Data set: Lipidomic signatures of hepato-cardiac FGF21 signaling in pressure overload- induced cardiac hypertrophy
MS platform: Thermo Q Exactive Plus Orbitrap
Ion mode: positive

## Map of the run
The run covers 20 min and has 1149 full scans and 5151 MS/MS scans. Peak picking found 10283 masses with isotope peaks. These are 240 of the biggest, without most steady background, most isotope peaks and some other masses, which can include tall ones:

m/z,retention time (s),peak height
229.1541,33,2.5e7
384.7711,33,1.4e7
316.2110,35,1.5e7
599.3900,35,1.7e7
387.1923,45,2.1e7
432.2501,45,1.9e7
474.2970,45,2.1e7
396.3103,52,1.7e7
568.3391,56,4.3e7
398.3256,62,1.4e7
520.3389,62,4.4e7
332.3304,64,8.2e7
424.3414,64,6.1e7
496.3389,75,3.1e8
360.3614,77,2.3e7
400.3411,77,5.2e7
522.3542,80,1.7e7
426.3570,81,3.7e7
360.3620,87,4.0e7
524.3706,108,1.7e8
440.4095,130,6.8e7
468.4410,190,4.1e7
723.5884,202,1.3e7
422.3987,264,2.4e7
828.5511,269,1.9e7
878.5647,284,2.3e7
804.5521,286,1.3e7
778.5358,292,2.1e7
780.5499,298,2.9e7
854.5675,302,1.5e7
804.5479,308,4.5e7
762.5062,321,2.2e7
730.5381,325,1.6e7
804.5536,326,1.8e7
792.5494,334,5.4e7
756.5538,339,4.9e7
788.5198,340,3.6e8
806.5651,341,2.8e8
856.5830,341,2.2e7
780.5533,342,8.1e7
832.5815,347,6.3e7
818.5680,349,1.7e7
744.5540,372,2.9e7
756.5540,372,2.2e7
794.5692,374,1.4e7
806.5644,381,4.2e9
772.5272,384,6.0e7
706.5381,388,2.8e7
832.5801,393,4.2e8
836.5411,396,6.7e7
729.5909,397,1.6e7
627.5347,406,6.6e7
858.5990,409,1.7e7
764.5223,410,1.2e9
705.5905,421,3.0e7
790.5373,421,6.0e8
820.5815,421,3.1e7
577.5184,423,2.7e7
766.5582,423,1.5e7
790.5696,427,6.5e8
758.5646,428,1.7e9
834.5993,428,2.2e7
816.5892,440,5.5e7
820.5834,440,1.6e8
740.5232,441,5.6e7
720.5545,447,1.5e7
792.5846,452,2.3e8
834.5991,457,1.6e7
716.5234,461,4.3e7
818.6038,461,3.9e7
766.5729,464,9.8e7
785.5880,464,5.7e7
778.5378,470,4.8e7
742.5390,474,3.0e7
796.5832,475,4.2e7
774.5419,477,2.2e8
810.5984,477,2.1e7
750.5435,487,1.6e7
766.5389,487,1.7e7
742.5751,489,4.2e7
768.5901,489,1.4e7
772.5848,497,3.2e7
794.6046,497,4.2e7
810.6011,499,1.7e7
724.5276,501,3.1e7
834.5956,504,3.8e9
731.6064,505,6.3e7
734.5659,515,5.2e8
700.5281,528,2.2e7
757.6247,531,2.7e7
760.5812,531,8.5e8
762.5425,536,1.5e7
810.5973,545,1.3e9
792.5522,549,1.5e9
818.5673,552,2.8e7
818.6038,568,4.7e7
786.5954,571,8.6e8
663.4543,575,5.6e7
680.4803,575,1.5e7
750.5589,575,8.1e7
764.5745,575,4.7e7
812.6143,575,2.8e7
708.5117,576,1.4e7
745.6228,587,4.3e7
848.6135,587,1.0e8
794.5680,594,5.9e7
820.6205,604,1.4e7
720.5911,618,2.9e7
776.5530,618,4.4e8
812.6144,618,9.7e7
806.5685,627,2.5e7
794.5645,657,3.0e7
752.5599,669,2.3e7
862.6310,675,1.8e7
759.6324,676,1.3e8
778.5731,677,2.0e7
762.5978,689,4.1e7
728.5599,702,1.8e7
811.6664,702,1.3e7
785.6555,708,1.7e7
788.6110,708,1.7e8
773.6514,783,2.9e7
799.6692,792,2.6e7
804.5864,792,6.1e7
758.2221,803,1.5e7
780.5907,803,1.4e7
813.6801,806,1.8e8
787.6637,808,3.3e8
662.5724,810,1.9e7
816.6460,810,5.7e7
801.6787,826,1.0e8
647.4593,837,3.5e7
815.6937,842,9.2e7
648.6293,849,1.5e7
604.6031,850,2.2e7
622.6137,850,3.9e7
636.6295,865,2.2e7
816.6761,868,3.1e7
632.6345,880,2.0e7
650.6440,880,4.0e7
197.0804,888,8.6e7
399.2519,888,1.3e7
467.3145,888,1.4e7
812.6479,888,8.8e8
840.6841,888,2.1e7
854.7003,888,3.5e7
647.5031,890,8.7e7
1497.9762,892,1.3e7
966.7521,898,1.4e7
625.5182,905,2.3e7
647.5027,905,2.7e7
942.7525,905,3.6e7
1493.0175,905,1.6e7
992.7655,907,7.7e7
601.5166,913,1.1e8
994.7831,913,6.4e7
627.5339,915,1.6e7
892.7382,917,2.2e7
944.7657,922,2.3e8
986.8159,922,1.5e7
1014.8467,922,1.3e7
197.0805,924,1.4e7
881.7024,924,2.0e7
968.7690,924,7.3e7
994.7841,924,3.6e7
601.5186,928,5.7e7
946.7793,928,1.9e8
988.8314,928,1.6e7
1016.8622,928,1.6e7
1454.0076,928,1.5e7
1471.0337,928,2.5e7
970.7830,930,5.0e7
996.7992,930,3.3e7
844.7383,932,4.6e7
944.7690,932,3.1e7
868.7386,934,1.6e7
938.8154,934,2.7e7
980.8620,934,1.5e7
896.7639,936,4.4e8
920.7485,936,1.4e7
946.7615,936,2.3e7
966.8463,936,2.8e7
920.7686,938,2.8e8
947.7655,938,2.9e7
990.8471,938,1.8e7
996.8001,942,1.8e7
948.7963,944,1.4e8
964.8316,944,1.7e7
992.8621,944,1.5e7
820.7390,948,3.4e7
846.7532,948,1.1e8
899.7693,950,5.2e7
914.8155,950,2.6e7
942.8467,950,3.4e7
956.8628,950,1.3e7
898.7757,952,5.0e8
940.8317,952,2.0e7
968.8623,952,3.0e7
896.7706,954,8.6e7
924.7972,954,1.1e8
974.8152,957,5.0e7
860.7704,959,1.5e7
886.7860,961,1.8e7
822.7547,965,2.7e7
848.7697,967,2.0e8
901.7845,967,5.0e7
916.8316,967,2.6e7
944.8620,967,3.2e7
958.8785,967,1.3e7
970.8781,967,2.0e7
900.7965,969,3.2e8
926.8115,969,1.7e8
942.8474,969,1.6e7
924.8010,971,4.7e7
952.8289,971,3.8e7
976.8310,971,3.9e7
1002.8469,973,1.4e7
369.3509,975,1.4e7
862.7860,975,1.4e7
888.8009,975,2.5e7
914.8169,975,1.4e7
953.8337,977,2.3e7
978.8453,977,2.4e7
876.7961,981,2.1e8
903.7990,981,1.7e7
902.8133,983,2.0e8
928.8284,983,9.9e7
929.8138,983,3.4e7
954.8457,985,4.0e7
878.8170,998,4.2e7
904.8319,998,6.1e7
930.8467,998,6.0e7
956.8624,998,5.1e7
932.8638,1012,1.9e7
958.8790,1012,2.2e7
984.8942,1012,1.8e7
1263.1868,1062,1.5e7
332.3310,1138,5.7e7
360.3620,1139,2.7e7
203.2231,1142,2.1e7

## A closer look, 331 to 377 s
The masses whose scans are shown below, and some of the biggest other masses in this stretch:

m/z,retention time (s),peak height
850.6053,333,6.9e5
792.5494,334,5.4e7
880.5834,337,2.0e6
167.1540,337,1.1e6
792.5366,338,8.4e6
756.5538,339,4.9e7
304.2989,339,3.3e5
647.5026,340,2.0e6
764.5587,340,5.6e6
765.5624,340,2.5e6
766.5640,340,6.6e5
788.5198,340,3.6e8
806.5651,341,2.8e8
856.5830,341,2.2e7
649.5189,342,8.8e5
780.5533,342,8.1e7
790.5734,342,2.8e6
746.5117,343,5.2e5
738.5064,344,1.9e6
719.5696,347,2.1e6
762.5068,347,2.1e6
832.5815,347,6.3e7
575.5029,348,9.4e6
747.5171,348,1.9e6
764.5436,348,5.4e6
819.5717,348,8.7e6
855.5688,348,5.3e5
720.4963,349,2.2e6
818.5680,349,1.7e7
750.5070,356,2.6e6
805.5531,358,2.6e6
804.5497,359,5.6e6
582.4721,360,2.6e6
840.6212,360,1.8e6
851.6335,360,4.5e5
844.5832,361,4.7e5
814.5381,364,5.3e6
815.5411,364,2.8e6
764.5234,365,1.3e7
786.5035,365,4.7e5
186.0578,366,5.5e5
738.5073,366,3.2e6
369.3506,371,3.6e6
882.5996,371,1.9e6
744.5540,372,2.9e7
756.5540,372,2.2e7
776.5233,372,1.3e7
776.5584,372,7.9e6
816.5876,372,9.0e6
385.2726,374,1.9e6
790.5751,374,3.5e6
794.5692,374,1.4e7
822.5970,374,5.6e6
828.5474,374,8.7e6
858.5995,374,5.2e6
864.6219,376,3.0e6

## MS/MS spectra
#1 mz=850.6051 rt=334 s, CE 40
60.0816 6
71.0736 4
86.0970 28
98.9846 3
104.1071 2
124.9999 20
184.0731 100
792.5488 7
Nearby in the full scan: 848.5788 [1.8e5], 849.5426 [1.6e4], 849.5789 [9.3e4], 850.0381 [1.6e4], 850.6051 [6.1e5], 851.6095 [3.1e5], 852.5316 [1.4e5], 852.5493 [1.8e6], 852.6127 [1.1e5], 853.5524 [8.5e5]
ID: By mass alone: 86.0970 C5H12N+, 60.0816 C3H10N+. No confident formula. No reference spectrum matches.

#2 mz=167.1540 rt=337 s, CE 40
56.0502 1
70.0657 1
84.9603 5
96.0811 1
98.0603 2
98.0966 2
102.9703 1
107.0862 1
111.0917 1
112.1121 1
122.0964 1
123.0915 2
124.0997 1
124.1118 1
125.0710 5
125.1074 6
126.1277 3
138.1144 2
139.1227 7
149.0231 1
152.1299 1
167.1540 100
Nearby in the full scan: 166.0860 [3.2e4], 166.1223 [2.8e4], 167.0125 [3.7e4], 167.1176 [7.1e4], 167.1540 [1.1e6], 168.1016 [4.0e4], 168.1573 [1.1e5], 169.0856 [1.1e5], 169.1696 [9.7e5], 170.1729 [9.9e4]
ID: Composition C10H19N2+; not identified further.
Annotated peaks: m/z 167.1540 C10H19N2+ (precursor) | m/z 139.1227 C8H15N2+ (loss of C2H4) | m/z 126.1277 C8H16N+ (loss of C2H3N) | m/z 125.1074 C7H13N2+ (loss of C3H6) | m/z 124.1118 C8H14N+ (loss of C2H5N) | m/z 123.0915 C7H11N2+ (loss of C3H8) | m/z 122.0964 C8H12N+ (loss of C2H7N) | m/z 112.1121 C7H14N+ (loss of C3H5N) | m/z 111.0917 C6H11N2+ (loss of C4H8) | m/z 107.0862 C8H11+ (loss of C2H8N2) | m/z 98.0966 C6H12N+ (loss of C4H7N) | m/z 96.0811 C6H10N+ (loss of C4H9N) | m/z 70.0657 C4H8N+ (loss of C6H11N) | m/z 56.0502 C3H6N+

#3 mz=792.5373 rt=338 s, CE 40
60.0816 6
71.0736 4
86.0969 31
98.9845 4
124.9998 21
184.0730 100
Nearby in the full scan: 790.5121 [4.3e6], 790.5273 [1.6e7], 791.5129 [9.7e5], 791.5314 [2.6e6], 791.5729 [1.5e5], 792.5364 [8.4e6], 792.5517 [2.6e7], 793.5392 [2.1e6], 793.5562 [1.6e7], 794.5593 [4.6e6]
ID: By mass alone: 86.0969 C5H12N+, 60.0816 C3H10N+. No confident formula. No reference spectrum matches. The spectrum may be mixed.

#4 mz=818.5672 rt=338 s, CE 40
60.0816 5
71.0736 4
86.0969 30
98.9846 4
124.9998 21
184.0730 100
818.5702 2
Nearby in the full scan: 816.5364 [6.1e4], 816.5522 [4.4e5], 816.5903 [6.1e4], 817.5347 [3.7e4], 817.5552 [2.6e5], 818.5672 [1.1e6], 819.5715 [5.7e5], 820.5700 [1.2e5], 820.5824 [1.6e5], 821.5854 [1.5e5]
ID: Composition C47H81NO8P+; not identified further. Likely class: Glycerophospholipids.
Annotated peaks: m/z 818.5702 C47H81NO8P+ (precursor) | m/z 184.0730 C5H15NO4P+ | m/z 124.9998 C2H6O4P+ | m/z 86.0969 C5H12N+ | m/z 60.0816 C3H10N+

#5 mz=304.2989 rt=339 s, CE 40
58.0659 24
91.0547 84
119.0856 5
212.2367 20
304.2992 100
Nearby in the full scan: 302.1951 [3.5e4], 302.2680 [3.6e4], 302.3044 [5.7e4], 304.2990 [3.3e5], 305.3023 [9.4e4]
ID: Benzododecinium, CCCCCCCCCCCC[N+](C)(C)Cc1ccccc1 or a close isomer (C21H38N, [M]+).
Annotated peaks: m/z 304.2992 C21H38N+ (precursor) | m/z 212.2367 C14H30N+ (loss of C7H8) | m/z 119.0856 C9H11+ | m/z 91.0547 C7H7+ | m/z 58.0659 C3H8N+

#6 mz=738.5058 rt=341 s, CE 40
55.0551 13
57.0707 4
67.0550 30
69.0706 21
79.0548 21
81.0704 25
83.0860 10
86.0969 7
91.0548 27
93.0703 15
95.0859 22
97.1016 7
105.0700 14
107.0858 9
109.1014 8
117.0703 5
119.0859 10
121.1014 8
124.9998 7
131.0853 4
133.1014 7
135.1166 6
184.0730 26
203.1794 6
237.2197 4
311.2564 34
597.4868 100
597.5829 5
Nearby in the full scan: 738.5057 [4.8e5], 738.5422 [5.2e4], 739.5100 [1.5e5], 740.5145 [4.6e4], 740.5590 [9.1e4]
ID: Composition C41H73NO8P+; not identified further. Likely class: Glycerophospholipids.
Annotated peaks: m/z 203.1794 C15H23+ | m/z 184.0730 C5H15NO4P+ | m/z 135.1166 C10H15+ | m/z 133.1014 C10H13+ | m/z 131.0853 C10H11+ | m/z 124.9998 C2H6O4P+ | m/z 121.1014 C9H13+ | m/z 119.0859 C9H11+ | m/z 117.0703 C9H9+ | m/z 109.1014 C8H13+ | m/z 107.0858 C8H11+ | m/z 105.0700 C8H9+ | m/z 97.1016 C7H13+ | m/z 95.0859 C7H11+ | m/z 93.0703 C7H9+ | m/z 91.0548 C7H7+ | m/z 86.0969 C5H12N+ | m/z 83.0860 C6H11+ | m/z 81.0704 C6H9+ | m/z 79.0548 C6H7+ | m/z 69.0706 C5H9+ | m/z 67.0550 C5H7+ | m/z 57.0707 C4H9+ | m/z 55.0551 C4H7+

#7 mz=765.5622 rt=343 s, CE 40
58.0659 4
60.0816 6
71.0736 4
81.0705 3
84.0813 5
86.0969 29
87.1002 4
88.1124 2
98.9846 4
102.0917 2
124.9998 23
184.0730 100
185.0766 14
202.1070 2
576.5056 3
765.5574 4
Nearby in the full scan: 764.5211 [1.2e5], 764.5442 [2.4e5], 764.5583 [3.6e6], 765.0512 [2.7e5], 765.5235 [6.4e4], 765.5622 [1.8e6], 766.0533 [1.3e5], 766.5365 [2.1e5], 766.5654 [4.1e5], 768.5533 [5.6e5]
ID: Likely the lipid PC O-36:6 (C44H78NO7P, [M+H]+). What was isolated is the M+1 isotope of that ion.

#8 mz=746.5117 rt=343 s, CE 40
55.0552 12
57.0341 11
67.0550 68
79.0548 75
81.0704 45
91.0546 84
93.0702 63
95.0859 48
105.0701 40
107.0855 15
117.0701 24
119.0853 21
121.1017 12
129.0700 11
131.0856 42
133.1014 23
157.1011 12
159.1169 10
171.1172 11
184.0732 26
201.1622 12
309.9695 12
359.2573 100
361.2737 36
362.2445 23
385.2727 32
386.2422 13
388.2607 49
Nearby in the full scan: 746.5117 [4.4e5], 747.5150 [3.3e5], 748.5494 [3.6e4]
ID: Composition C43H73NO7P+; not identified further. Likely class: Glycerophospholipids.
Annotated peaks: m/z 388.2607 C20H39NO4P+ | m/z 362.2445 C18H37NO4P+ | m/z 361.2737 C23H37O3+ | m/z 359.2573 C23H35O3+ | m/z 184.0732 C5H15NO4P+ | m/z 171.1172 C13H15+ | m/z 159.1169 C12H15+ | m/z 157.1011 C12H13+ | m/z 133.1014 C10H13+ | m/z 131.0856 C10H11+ | m/z 129.0700 C10H9+ | m/z 121.1017 C9H13+ | m/z 119.0853 C9H11+ | m/z 117.0701 C9H9+ | m/z 107.0855 C8H11+ | m/z 105.0701 C8H9+ | m/z 95.0859 C7H11+ | m/z 93.0702 C7H9+ | m/z 91.0546 C7H7+ | m/z 81.0704 C6H9+ | m/z 79.0548 C6H7+ | m/z 67.0550 C5H7+ | m/z 57.0341 C3H5O+ | m/z 55.0552 C4H7+

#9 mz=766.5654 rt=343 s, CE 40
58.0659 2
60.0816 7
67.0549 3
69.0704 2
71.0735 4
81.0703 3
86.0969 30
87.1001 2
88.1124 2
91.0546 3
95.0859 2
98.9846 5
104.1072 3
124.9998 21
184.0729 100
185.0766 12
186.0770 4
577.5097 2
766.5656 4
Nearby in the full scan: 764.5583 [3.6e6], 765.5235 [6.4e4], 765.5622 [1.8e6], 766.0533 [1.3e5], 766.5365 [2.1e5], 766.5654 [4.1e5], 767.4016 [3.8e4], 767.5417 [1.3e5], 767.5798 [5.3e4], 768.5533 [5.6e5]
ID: Likely the lipid PC O-36:6 (C44H78NO7P, [M+H]+). What was isolated is the M+2 isotope of that ion.

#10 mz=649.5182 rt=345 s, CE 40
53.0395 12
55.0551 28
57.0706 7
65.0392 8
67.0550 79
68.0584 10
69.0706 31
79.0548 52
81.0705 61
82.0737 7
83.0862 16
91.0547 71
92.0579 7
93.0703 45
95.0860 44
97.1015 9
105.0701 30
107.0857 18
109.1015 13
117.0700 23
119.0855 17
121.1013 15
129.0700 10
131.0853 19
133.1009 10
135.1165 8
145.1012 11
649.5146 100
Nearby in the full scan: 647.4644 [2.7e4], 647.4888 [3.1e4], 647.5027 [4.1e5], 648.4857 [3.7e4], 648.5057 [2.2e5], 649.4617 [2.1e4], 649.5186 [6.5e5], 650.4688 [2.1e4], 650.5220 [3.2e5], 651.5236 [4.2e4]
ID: Formula candidates: C43H69O4+, score 0.61. Top candidate: [M+H]+ of C43H68O4. If C43H69O4+: assigned ions: 145.1012 C11H13+, 135.1165 C10H15+, 133.1009 C10H13+, 131.0853 C10H11+, 129.0700 C10H9+, 121.1013 C9H13+, 119.0855 C9H11+, 117.0700 C9H9+, 109.1015 C8H13+, 107.0857 C8H11+, 105.0701 C8H9+, 97.1015 C7H13+, 95.0860 C7H11+, 93.0703 C7H9+, 91.0547 C7H7+, 83.0862 C6H11+, 81.0705 C6H9+, 79.0548 C6H7+, 69.0706 C5H9+, 67.0550 C5H7+, 65.0392 C5H5+, 57.0706 C4H9+, 55.0551 C4H7+, 53.0395 C4H5+. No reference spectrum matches.

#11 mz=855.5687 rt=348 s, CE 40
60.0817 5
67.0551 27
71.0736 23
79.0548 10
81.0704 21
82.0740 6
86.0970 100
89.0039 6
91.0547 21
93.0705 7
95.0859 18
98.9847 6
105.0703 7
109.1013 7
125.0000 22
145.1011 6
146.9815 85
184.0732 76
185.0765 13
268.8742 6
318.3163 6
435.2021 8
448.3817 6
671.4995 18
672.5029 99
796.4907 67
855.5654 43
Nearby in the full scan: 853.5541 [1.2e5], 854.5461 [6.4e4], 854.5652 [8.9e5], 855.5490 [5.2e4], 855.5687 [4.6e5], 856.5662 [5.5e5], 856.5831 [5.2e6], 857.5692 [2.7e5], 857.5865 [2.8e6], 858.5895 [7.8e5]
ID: Likely the lipid PC 40:7 (C48H82NO8P, [M+Na]+). What was isolated is the M+1 isotope of that ion.

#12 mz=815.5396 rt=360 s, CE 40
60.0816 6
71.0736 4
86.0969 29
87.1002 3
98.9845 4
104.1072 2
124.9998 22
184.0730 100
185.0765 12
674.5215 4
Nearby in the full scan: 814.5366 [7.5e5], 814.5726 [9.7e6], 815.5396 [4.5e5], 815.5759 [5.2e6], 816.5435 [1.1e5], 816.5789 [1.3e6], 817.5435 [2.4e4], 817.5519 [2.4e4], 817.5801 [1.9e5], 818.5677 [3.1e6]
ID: By mass alone: 86.0969 C5H12N+, 60.0816 C3H10N+. No confident formula. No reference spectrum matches. The spectrum may be mixed.

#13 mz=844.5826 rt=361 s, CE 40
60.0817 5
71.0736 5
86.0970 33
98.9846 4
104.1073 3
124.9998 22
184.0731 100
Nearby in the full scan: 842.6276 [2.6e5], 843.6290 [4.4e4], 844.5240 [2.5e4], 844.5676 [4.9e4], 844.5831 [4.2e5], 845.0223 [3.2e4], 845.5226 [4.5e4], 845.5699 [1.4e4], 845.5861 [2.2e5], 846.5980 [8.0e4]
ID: Best ion formula, uncertain: C49H83NO8P+. Likely class: Glycerophospholipids.
Annotated peaks: m/z 184.0731 C5H15NO4P+ | m/z 124.9998 C2H6O4P+ | m/z 98.9846 H4O4P+ | m/z 86.0970 C5H12N+ | m/z 60.0817 C3H10N+

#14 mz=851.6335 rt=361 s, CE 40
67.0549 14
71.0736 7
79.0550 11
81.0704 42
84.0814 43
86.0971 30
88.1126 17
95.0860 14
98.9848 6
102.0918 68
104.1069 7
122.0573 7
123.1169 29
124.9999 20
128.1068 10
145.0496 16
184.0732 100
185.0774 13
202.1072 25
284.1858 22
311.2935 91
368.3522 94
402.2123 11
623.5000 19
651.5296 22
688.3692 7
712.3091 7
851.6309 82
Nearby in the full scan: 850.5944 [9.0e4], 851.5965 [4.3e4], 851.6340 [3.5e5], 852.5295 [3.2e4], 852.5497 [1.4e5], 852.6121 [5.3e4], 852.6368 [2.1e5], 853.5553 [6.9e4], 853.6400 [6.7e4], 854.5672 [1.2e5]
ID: By mass alone: 123.1169 C9H15+, 104.1069 C5H14NO+, 95.0860 C7H11+, 88.1126 C5H14N+, 86.0971 C5H12N+, 84.0814 C5H10N+, 81.0704 C6H9+, 79.0550 C6H7+, 67.0549 C5H7+. Commonly read as 84.0814 (lysine or pipecolate immonium), though other structures fit. No confident formula. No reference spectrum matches.

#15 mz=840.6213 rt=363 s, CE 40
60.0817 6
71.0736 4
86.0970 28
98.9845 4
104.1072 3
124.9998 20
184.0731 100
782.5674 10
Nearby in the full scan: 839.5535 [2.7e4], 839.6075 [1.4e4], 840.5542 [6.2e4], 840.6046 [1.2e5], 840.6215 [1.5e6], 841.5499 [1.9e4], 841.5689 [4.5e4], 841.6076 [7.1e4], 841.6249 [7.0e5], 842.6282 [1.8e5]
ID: By mass alone: 86.0970 C5H12N+, 60.0817 C3H10N+. No confident formula. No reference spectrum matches.

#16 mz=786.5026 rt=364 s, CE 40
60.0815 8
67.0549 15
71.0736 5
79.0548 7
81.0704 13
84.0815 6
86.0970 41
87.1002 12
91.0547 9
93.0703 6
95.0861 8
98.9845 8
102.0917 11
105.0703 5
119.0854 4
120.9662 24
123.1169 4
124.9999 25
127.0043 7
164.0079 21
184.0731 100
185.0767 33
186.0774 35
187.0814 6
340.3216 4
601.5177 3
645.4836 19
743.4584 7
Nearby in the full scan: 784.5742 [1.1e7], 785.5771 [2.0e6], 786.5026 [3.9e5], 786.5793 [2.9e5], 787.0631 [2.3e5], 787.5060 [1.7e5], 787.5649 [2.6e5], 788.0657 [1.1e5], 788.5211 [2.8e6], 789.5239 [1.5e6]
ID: Best ion formula, uncertain: C43H74NNaO8P+. Likely class: Glycerophospholipids.
Annotated peaks: m/z 186.0774 C8H12NO4+ | m/z 164.0079 C2H8NNaO4P+ | m/z 119.0854 C9H11+ | m/z 105.0703 C8H9+ | m/z 102.0917 C5H12NO+ | m/z 95.0861 C7H11+ | m/z 93.0703 C7H9+ | m/z 91.0547 C7H7+ | m/z 86.0970 C5H12N+ | m/z 84.0815 C5H10N+ | m/z 81.0704 C6H9+ | m/z 79.0548 C6H7+ | m/z 67.0549 C5H7+ | m/z 60.0815 C3H10N+

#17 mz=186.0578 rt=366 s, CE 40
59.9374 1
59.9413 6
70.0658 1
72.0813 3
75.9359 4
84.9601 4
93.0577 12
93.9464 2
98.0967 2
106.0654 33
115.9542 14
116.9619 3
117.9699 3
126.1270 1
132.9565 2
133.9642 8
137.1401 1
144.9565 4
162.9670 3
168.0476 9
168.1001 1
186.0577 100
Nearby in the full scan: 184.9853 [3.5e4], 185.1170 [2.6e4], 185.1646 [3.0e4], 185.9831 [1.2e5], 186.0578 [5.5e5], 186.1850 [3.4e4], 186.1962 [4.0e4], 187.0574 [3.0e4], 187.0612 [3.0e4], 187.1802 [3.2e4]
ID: Best ion formula, uncertain: C8H12NO2S+. This spectrum alone may not be enough to confirm it.
Annotated peaks: m/z 186.0577 C8H12NO2S+ (precursor) | m/z 168.0476 C8H10NOS+ (loss of H2O) | m/z 106.0654 C7H8N+ (loss of CH4O2S) | m/z 98.0967 C6H12N+ (loss of C2O2S) | m/z 93.0577 C6H7N+• | m/z 72.0813 C4H10N+

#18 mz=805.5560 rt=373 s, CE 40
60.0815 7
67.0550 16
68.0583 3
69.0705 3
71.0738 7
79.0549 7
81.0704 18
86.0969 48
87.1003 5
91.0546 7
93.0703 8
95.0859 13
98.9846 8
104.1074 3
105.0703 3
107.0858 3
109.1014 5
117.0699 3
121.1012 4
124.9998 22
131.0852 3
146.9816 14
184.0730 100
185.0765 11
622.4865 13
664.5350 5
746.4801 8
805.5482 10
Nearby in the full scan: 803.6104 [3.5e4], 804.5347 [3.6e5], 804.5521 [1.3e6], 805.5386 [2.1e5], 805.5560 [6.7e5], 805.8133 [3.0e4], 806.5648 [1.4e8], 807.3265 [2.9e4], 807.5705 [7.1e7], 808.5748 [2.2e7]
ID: Composition C46H79NO8P+; not identified further. Likely class: Glycerophospholipids. What was isolated is the M+1 isotope of that ion.

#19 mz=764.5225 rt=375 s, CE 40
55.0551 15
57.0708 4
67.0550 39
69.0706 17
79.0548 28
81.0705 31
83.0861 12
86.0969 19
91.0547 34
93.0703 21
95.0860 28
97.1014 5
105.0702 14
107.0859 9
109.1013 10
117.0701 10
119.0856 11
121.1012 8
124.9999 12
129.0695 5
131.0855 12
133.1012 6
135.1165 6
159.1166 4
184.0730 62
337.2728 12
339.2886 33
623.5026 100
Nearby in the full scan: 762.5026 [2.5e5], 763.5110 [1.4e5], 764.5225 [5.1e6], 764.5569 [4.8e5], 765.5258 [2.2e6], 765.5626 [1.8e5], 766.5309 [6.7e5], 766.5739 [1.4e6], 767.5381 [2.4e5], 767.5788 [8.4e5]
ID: Best ion formula, uncertain: C43H75NO8P+. Likely class: Glycerophospholipids.
Annotated peaks: m/z 339.2886 C21H39O3+ | m/z 337.2728 C21H37O3+ | m/z 184.0730 C5H15NO4P+ | m/z 159.1166 C12H15+ | m/z 135.1165 C10H15+ | m/z 133.1012 C10H13+ | m/z 131.0855 C10H11+ | m/z 129.0695 C10H9+ | m/z 124.9999 C2H6O4P+ | m/z 121.1012 C9H13+ | m/z 119.0856 C9H11+ | m/z 117.0701 C9H9+ | m/z 109.1013 C8H13+ | m/z 107.0859 C8H11+ | m/z 105.0702 C8H9+ | m/z 97.1014 C7H13+ | m/z 95.0860 C7H11+ | m/z 93.0703 C7H9+ | m/z 91.0547 C7H7+ | m/z 86.0969 C5H12N+ | m/z 83.0861 C6H11+ | m/z 81.0705 C6H9+ | m/z 79.0548 C6H7+ | m/z 69.0706 C5H9+ | m/z 67.0550 C5H7+ | m/z 57.0708 C4H9+ | m/z 55.0551 C4H7+

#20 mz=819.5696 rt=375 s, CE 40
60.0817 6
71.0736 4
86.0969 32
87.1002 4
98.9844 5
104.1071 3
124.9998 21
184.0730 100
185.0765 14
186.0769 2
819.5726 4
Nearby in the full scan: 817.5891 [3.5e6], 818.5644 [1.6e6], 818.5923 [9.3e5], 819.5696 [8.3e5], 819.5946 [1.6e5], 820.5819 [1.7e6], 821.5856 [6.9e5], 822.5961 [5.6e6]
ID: By mass alone: 86.0969 C5H12N+, 60.0817 C3H10N+. No confident formula. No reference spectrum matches.

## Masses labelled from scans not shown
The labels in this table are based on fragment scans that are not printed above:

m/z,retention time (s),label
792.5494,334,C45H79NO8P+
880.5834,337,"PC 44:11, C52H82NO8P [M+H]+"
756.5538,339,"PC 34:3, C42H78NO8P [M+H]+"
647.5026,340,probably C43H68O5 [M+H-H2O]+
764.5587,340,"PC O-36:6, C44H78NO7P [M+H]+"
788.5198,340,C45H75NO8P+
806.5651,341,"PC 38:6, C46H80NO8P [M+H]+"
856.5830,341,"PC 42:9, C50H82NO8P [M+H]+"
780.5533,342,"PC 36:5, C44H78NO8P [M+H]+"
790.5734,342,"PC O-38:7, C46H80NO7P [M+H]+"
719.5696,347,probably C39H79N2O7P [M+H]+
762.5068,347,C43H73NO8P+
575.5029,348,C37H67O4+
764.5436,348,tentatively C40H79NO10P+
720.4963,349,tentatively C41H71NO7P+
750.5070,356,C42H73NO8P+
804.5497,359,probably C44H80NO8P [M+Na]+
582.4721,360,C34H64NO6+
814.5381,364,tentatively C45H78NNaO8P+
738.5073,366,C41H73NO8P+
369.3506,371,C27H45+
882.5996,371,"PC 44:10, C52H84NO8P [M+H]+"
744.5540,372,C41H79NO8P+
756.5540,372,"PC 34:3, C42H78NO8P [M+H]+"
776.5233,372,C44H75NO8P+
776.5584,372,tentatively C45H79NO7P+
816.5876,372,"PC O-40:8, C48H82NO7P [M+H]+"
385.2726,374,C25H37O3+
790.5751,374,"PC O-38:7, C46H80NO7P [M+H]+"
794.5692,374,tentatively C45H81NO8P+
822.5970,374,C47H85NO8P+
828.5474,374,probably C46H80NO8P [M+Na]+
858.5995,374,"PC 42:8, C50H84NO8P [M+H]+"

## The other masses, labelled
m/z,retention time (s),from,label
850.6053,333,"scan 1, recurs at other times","not assigned (perhaps background, or a peak's tail)"
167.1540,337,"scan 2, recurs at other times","C10H19N2+ (perhaps background, or a peak's tail)"
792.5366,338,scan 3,not assigned
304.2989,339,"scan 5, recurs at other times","Benzododecinium or an isomer, C21H38N [M]+, usually a lab contaminant (perhaps background, or a peak's tail)"
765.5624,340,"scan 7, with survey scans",probably an isotope peak of 764.5587
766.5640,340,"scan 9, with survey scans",probably an isotope peak of 764.5587
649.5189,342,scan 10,not assigned
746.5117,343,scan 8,C43H73NO7P+
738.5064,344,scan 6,C41H73NO8P+
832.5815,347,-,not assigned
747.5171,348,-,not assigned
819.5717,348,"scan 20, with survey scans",probably an isotope peak of 818.5680
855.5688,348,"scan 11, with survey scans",probably an isotope peak of 854.5653
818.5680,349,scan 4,C47H81NO8P+
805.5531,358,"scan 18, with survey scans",probably an isotope peak of 804.5497
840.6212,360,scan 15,not assigned
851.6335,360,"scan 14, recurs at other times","not assigned (perhaps background, or a peak's tail)"
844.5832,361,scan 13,tentatively C49H83NO8P+
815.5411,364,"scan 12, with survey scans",probably an isotope peak of 814.5381
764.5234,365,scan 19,tentatively C43H75NO8P+
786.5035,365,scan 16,tentatively C43H74NNaO8P+
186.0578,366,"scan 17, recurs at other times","tentatively C8H12NO2S+ (perhaps background, or a peak's tail)"
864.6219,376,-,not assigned